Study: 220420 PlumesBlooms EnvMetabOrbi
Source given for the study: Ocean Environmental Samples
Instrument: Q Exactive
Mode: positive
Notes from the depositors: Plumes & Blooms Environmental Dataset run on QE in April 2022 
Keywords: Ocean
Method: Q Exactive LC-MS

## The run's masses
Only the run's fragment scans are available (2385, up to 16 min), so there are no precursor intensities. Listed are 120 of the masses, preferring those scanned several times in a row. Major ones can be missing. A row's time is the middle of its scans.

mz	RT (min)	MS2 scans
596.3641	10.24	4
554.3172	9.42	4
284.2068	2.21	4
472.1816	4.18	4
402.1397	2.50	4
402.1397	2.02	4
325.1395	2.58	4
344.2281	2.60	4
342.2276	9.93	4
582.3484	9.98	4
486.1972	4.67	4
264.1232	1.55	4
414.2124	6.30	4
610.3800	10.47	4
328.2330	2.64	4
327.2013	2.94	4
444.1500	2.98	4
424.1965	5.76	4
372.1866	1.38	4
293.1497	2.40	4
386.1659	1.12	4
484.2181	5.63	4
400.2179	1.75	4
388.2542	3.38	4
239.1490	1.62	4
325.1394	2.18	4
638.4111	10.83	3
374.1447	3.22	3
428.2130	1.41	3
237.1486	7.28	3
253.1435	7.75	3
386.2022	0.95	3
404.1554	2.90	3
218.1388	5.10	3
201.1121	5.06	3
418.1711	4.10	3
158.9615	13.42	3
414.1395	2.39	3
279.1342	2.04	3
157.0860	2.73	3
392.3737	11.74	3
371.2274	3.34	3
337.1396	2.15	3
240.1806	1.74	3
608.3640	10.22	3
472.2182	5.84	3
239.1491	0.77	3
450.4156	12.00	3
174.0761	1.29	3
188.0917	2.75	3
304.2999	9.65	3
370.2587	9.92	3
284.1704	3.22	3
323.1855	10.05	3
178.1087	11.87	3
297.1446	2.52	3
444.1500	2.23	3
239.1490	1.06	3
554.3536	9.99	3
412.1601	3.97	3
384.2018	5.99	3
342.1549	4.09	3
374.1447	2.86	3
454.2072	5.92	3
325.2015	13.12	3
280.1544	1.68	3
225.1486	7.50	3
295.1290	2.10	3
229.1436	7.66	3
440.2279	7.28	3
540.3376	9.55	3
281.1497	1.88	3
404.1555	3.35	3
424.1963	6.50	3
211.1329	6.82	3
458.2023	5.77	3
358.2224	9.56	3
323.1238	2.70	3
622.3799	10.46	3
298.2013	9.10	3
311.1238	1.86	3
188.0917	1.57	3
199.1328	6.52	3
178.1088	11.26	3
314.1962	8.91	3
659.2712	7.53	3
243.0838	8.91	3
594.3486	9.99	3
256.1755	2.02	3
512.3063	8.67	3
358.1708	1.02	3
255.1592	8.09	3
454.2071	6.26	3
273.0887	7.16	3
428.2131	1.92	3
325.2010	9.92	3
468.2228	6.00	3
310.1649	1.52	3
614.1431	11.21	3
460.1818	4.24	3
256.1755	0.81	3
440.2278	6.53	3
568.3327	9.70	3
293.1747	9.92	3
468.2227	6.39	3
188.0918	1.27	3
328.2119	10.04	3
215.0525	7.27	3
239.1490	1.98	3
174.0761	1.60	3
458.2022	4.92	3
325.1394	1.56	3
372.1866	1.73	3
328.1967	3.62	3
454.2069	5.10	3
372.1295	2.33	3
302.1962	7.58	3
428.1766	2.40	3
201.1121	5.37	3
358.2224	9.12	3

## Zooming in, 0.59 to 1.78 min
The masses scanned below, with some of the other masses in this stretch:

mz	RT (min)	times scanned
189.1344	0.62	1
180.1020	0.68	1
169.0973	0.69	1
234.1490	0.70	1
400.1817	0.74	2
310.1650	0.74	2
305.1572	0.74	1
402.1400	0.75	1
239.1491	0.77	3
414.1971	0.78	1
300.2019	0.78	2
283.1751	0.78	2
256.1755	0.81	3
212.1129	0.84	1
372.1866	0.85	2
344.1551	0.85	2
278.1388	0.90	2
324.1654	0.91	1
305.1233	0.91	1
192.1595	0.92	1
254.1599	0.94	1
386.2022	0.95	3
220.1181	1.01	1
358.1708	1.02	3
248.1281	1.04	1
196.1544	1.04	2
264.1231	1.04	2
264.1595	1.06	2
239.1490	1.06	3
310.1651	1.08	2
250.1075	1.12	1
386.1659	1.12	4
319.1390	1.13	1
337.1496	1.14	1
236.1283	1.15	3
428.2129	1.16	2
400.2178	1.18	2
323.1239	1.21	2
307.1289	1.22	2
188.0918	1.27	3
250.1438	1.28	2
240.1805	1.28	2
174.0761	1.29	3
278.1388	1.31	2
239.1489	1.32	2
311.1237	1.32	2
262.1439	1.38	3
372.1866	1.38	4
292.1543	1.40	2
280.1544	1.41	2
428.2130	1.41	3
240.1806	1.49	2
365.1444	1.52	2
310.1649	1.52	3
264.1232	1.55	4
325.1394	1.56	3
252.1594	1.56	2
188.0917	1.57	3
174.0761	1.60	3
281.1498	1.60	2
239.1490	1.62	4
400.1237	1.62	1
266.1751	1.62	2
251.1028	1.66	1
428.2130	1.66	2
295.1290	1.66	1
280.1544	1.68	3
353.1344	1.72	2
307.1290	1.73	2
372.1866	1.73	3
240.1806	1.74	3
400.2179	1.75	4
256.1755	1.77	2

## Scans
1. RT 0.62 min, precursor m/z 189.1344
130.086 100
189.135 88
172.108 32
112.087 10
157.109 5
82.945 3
Likely formula C7H16N4O2 ([M+H]+, ion C7H17N4O2+). Estimated probability 0.97. Likely class: Carboxylic acids and derivatives.
Peak assignments: 189.135: C7H17N4O2+ precursor; 172.108: C7H14N3O2+; 157.109: C6H13N4O+; 130.086: C6H12NO2+; 112.087: C5H10N3+
Candidates for C7H16N4O2 [M+H]+, with the chance of each: Arginine methyl ester, COC(=O)C(N)CCCN=C(N)N (29%); something else (71%)

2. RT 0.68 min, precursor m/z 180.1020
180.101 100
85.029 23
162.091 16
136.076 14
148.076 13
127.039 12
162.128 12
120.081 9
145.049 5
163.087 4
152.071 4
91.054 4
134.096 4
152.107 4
Best formula C10H13NO2 as [M+H]+; not identified further.
Peak assignments: 180.101: C10H14NO2+ precursor; 162.091: C10H12NO+; 152.107: C9H14NO+; 152.071: C8H10NO2+; 148.076: C9H10NO+; 136.076: C8H10NO+; 134.096: C9H12N+; 120.081: C8H10N+; 91.054: C7H7+; 85.029: C4H5O2+

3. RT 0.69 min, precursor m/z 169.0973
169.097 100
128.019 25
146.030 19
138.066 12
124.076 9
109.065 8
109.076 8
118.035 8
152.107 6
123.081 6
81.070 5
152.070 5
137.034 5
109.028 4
Likely formula C8H12N2O2 ([M+H]+, ion C8H13N2O2+).

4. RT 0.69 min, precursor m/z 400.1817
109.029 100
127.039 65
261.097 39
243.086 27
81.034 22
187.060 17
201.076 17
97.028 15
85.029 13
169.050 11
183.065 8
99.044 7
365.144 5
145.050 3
Likely formula C15H26O11 ([M+NH4]+, ion C15H30NO11+). Estimated probability 0.99. Likely class: Saccharolipids.
Peak assignments: 365.144: C15H25O10+; 201.076: C9H13O5+; 187.060: C8H11O5+; 183.065: C9H11O4+; 169.050: C8H9O4+; 127.039: C6H7O3+; 109.029: C6H5O2+; 99.044: C5H7O2+; 97.028: C5H5O2+; 85.029: C4H5O2+; 81.034: C5H5O+

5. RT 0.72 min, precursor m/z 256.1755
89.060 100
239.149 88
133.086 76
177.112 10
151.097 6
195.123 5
Best structure, with high confidence: pentaethylene glycol, OCCOCCOCCOCCOCCO (C10H22O6, [M+NH4]+). Estimated probability 0.91. Likely class: Organooxygen compounds.
Peak assignments: 239.149: C10H23O6+; 195.123: C8H19O5+; 177.112: C8H17O4+; 151.097: C6H15O4+; 133.086: C6H13O3+; 89.060: C4H9O2+
Candidates for C10H22O6 [M+NH4]+, with the chance of each: pentaethylene glycol, OCCOCCOCCOCCOCCO (91%); something else (9%)

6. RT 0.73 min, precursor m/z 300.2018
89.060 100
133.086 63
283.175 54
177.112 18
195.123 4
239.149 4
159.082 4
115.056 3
Best structure, with high confidence: Hexaethylene glycol, OCCOCCOCCOCCOCCOCCO (C12H26O7, [M+NH4]+). Estimated probability 0.95. Likely class: Organooxygen compounds.
Peak assignments: 283.175: C12H27O7+; 195.123: C8H19O5+; 133.086: C6H13O3+; 89.060: C4H9O2+
Candidates for C12H26O7 [M+NH4]+, with the chance of each: Hexaethylene glycol, OCCOCCOCCOCCOCCOCCO (95%); something else (5%)

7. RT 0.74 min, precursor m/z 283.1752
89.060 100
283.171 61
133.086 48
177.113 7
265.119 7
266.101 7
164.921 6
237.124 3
C12H26O7, seen as [M+H]+. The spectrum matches Hexaethylene glycol, OCCOCCOCCOCCOCCOCCO (MSI level 2). Compound class: Organic oxygen compounds / Organooxygen compounds.
Peak assignments: 177.113: C8H17O4+; 133.086: C6H13O3+; 89.060: C4H9O2+

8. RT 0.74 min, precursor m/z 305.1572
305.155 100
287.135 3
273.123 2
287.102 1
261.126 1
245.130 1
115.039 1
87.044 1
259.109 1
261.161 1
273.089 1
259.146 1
By mass alone: 87.044 C4H7O2+. No confident formula. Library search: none.

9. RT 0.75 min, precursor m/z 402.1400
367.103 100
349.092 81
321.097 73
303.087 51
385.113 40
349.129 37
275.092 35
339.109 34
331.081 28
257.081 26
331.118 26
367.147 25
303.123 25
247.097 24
Likely formula C17H20O10 ([M+NH4]+, ion C17H24NO10+). Estimated probability 0.98.
Peak assignments: 385.113: C17H21O10+; 367.103: C17H19O9+; 349.092: C17H17O8+; 331.081: C17H15O7+; 321.097: C16H17O7+; 303.087: C16H15O6+; 275.092: C15H15O5+; 257.081: C15H13O4+; 247.097: C14H15O4+

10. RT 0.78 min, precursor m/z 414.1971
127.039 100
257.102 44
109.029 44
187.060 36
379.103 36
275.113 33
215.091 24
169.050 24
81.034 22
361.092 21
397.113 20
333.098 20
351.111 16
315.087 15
Likely formula C16H28O11 ([M+NH4]+, ion C16H32NO11+).

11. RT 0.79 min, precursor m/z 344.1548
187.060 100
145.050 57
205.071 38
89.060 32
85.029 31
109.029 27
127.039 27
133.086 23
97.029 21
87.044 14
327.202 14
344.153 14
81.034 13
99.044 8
Likely formula C12H22O10 ([M+NH4]+, ion C12H26NO10+). Estimated probability 0.96.
Peak assignments: 344.153: C12H26NO10+ precursor; 187.060: C8H11O5+; 145.050: C6H9O4+; 133.086: C6H13O3+; 127.039: C6H7O3+; 109.029: C6H5O2+; 99.044: C5H7O2+; 97.029: C5H5O2+; 89.060: C4H9O2+; 87.044: C4H7O2+; 85.029: C4H5O2+; 81.034: C5H5O+

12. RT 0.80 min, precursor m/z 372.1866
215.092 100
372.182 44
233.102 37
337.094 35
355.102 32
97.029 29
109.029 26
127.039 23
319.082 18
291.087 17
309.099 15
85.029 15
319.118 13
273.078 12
Likely formula C14H26O10 ([M+NH4]+, ion C14H30NO10+). Much of the strong signal is not assigned to this ion.

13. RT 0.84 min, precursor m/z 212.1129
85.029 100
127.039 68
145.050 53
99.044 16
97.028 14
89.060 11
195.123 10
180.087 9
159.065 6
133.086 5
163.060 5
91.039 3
Likely formula C7H14O6 ([M+NH4]+, ion C7H18NO6+). Estimated probability 0.98.
Peak assignments: 180.087: C6H14NO5+; 163.060: C6H11O5+; 159.065: C7H11O4+; 145.050: C6H9O4+; 133.086: C6H13O3+; 127.039: C6H7O3+; 99.044: C5H7O2+; 97.028: C5H5O2+; 89.060: C4H9O2+; 85.029: C4H5O2+

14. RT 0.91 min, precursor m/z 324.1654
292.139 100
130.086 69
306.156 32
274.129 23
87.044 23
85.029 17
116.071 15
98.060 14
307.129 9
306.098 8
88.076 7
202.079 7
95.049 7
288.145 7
Likely formula C13H25NO8 ([M+H]+, ion C13H26NO8+). Estimated probability 0.94. Likely class: Organooxygen compounds.
Peak assignments: 306.156: C13H24NO7+; 292.139: C12H22NO7+; 288.145: C13H22NO6+; 274.129: C12H20NO6+; 130.086: C6H12NO2+; 116.071: C5H10NO2+; 98.060: C5H8NO+; 95.049: C6H7O+; 88.076: C4H10NO+; 87.044: C4H7O2+; 85.029: C4H5O2+

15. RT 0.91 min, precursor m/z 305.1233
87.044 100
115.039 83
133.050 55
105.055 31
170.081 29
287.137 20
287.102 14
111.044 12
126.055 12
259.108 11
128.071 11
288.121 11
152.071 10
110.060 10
By mass alone: 170.081 C8H12NO3+, 152.071 C8H10NO2+, 133.050 C5H9O4+, 128.071 C6H10NO2+, 126.055 C6H8NO2+, 115.039 C5H7O3+, 111.044 C6H7O2+, 110.060 C6H8NO+, 105.055 C4H9O3+, 87.044 C4H7O2+. No confident formula. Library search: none.

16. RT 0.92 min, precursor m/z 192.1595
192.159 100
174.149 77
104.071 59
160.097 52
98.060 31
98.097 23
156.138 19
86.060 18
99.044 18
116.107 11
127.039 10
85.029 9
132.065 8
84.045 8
Likely formula C9H21NO3 ([M+H]+, ion C9H22NO3+). Estimated probability 0.92.
Peak assignments: 192.159: C9H22NO3+ precursor; 174.149: C9H20NO2+; 156.138: C9H18NO+; 116.107: C6H14NO+; 104.071: C4H10NO2+; 99.044: C5H7O2+; 98.097: C6H12N+; 98.060: C5H8NO+; 86.060: C4H8NO+; 85.029: C4H5O2+; 84.045: C4H6NO+
Candidates for C9H21NO3 [M+H]+, with the chance of each: Triisopropanolamine, CC(O)CN(CC(C)O)CC(C)O (12%); something else (88%)

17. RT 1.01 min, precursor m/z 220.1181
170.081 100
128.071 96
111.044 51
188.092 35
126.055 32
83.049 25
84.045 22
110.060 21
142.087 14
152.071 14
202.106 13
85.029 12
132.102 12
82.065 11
Likely formula C9H17NO5 ([M+H]+, ion C9H18NO5+). Estimated probability 0.99. Likely class: Organooxygen compounds.
Peak assignments: 188.092: C8H14NO4+; 170.081: C8H12NO3+; 152.071: C8H10NO2+; 142.087: C7H12NO2+; 132.102: C6H14NO2+; 128.071: C6H10NO2+; 126.055: C6H8NO2+; 111.044: C6H7O2+; 110.060: C6H8NO+; 85.029: C4H5O2+; 84.045: C4H6NO+; 83.049: C5H7O+; 82.065: C5H8N+

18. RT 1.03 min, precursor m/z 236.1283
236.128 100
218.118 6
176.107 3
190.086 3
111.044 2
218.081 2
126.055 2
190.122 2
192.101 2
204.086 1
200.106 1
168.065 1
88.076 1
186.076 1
Composition C13H18NO3+; not identified further. Estimated probability 1.00.
Peak assignments: 236.128: C13H18NO3+ precursor; 218.118: C13H16NO2+; 200.106: C13H14NO+; 190.122: C12H16NO+; 190.086: C11H12NO2+; 176.107: C11H14NO+; 168.065: C8H10NO3+; 126.055: C6H8NO2+; 111.044: C6H7O2+; 88.076: C4H10NO+

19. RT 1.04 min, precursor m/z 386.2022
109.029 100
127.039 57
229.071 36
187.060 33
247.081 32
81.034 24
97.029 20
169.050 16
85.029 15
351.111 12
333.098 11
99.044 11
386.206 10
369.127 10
Best ion formula, uncertain: C15H32NO10+. Estimated probability 0.56.
Peak assignments: 386.206: C15H32NO10+ precursor; 187.060: C8H11O5+; 169.050: C8H9O4+; 127.039: C6H7O3+; 109.029: C6H5O2+; 99.044: C5H7O2+; 97.029: C5H5O2+; 85.029: C4H5O2+; 81.034: C5H5O+

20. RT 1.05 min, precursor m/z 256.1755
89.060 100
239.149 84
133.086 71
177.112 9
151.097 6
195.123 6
Best structure, with high confidence: pentaethylene glycol, OCCOCCOCCOCCOCCO (C10H22O6, [M+NH4]+). Estimated probability 0.91. Likely class: Organooxygen compounds.
Peak assignments: 239.149: C10H23O6+; 195.123: C8H19O5+; 177.112: C8H17O4+; 151.097: C6H15O4+; 133.086: C6H13O3+; 89.060: C4H9O2+
Candidates for C10H22O6 [M+NH4]+, with the chance of each: pentaethylene glycol, OCCOCCOCCOCCOCCO (91%); something else (9%)

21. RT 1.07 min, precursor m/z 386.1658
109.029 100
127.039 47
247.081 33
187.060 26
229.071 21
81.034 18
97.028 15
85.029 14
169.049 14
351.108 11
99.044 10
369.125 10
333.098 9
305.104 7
Likely formula C14H24O11 ([M+NH4]+, ion C14H28NO11+). Estimated probability 0.99.
Peak assignments: 187.060: C8H11O5+; 169.049: C8H9O4+; 127.039: C6H7O3+; 109.029: C6H5O2+; 99.044: C5H7O2+; 97.028: C5H5O2+; 85.029: C4H5O2+; 81.034: C5H5O+

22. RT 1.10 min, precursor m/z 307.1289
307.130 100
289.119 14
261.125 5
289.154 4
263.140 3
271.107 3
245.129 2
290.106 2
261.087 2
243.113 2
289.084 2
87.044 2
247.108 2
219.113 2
Composition C15H19N2O5+; not identified further. Estimated probability 1.00.
Peak assignments: 307.130: C15H19N2O5+ precursor; 289.119: C15H17N2O4+; 271.107: C15H15N2O3+; 263.140: C14H19N2O3+; 261.087: C13H13N2O4+; 247.108: C13H15N2O3+; 245.129: C14H17N2O2+; 243.113: C14H15N2O2+; 219.113: C12H15N2O2+; 87.044: C4H7O2+

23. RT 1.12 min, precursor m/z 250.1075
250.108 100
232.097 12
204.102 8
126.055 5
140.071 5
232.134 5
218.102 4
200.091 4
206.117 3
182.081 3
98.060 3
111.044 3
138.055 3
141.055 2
Composition C13H16NO4+; not identified further. Estimated probability 0.97.
Peak assignments: 250.108: C13H16NO4+ precursor; 232.097: C13H14NO3+; 206.117: C12H16NO2+; 204.102: C12H14NO2+; 200.091: C9H14NO4+; 182.081: C9H12NO3+; 141.055: C7H9O3+; 140.071: C7H10NO2+; 138.055: C7H8NO2+; 126.055: C6H8NO2+; 111.044: C6H7O2+; 98.060: C5H8NO+

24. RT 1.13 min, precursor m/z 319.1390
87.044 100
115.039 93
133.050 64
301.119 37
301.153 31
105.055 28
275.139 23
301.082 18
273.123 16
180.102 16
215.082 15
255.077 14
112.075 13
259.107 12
By mass alone: 133.050 C5H9O4+, 115.039 C5H7O3+, 112.075 C6H10NO+, 105.055 C4H9O3+, 87.044 C4H7O2+. No confident formula. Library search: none.

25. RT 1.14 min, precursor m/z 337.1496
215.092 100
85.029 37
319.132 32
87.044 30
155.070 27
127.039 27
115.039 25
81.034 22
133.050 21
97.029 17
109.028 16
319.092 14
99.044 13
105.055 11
By mass alone: 155.070 C8H11O3+, 133.050 C5H9O4+, 127.039 C6H7O3+, 115.039 C5H7O3+, 109.028 C6H5O2+, 105.055 C4H9O3+, 99.044 C5H7O2+, 97.029 C5H5O2+, 87.044 C4H7O2+, 85.029 C4H5O2+, 81.034 C5H5O+. No confident formula. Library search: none.

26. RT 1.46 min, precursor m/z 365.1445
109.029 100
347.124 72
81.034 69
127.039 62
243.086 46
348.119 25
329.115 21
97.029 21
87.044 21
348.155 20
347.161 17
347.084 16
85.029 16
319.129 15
Mass differences fit NH3 to 348.119. By mass alone: 127.039 C6H7O3+, 109.029 C6H5O2+, 97.029 C5H5O2+, 87.044 C4H7O2+, 85.029 C4H5O2+, 81.034 C5H5O+. No confident formula. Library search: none.

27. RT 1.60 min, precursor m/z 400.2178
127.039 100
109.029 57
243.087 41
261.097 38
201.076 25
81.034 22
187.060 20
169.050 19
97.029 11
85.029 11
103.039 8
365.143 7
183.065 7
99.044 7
Best ion formula, uncertain: C16H34NO10+. Estimated probability 0.52.
Peak assignments: 201.076: C9H13O5+; 187.060: C8H11O5+; 183.065: C9H11O4+; 169.050: C8H9O4+; 127.039: C6H7O3+; 109.029: C6H5O2+; 103.039: C4H7O3+; 99.044: C5H7O2+; 97.029: C5H5O2+; 85.029: C4H5O2+; 81.034: C5H5O+

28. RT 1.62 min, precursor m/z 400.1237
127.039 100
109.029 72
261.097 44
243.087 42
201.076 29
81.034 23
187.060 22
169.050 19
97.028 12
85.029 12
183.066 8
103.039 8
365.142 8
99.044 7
Best ion formula, uncertain: C17H22NO10+. Estimated probability 0.81.
Peak assignments: 261.097: C11H17O7+; 243.087: C11H15O6+; 201.076: C9H13O5+; 187.060: C8H11O5+; 183.066: C9H11O4+; 169.050: C8H9O4+; 127.039: C6H7O3+; 109.029: C6H5O2+; 103.039: C4H7O3+; 99.044: C5H7O2+; 97.028: C5H5O2+; 85.029: C4H5O2+; 81.034: C5H5O+

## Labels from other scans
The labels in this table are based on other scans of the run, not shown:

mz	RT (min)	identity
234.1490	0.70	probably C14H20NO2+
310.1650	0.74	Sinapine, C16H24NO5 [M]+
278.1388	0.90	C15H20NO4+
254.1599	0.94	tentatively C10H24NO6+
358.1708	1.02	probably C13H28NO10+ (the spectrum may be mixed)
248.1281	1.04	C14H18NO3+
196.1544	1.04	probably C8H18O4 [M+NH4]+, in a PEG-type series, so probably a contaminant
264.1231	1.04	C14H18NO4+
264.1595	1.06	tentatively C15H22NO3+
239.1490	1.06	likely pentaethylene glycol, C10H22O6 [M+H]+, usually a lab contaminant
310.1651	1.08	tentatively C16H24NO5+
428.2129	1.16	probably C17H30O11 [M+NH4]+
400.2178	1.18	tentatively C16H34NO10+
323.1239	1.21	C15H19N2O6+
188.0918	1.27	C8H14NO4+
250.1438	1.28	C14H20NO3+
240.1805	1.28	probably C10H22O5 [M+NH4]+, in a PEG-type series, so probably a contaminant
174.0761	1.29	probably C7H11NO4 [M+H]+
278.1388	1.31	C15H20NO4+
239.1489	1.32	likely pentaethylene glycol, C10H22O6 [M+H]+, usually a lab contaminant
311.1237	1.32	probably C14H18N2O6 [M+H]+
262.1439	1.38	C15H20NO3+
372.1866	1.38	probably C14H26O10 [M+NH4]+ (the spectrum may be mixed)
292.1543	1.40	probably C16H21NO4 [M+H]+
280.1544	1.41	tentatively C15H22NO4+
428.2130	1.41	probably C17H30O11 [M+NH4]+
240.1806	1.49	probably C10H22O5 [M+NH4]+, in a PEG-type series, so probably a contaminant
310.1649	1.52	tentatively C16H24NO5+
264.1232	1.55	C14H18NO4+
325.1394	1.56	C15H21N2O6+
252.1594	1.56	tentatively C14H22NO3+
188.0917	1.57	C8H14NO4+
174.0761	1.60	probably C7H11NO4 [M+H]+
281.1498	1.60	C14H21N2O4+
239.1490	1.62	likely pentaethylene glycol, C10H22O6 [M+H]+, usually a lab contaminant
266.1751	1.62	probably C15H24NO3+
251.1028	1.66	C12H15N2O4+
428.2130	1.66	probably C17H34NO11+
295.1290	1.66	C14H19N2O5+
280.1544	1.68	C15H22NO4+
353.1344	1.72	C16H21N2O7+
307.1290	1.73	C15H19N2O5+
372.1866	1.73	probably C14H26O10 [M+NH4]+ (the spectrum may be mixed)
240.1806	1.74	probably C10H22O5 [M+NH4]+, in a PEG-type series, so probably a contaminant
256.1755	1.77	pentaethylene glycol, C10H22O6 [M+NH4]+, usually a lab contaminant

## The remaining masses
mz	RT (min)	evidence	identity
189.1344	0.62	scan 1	probably C7H16N4O2 [M+H]+
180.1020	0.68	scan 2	probably C10H13NO2 [M+H]+
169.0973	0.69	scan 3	probably C8H12N2O2 [M+H]+
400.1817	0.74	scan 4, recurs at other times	probably C15H26O11 [M+NH4]+ (perhaps background, or a peak's tail)
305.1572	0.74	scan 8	unassigned
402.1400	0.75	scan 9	probably C17H20O10 [M+NH4]+
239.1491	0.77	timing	probably [M+H]+ of the molecule that gives 256.1755 (pentaethylene glycol), usually a lab contaminant
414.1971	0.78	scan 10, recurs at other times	probably C16H28O11 [M+NH4]+ (perhaps background, or a peak's tail)
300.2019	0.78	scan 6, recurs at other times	Hexaethylene glycol, C12H26O7 [M+NH4]+, usually a lab contaminant (perhaps background, or a peak's tail)
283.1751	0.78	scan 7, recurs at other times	putatively Hexaethylene glycol, C12H26O7 [M+H]+, usually a lab contaminant (perhaps background, or a peak's tail)
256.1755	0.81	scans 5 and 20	pentaethylene glycol, C10H22O6 [M+NH4]+, usually a lab contaminant
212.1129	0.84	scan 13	probably C7H14O6 [M+NH4]+
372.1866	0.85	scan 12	probably C14H26O10 [M+NH4]+ (the spectrum may be mixed)
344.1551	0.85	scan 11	probably C12H22O10 [M+NH4]+
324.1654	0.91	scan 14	probably C13H25NO8 [M+H]+
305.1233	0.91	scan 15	unassigned
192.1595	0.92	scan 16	probably C9H21NO3 [M+H]+
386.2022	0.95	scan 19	tentatively C15H32NO10+
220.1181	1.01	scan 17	probably C9H17NO5 [M+H]+
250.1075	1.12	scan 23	C13H16NO4+
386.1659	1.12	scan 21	probably C14H24O11 [M+NH4]+
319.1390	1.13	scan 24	unassigned
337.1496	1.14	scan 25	unassigned
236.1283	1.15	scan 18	C13H18NO3+
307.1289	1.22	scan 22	C15H19N2O5+
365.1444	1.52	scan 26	unassigned
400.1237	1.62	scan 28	tentatively C17H22NO10+
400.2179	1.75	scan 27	tentatively C16H34NO10+

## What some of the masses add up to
- At 0.81 min, 2 masses probably come from one molecule, pentaethylene glycol (C10H22O6), usually a lab contaminant: 256.1755 [M+NH4]+ and 239.1491 [M+H]+.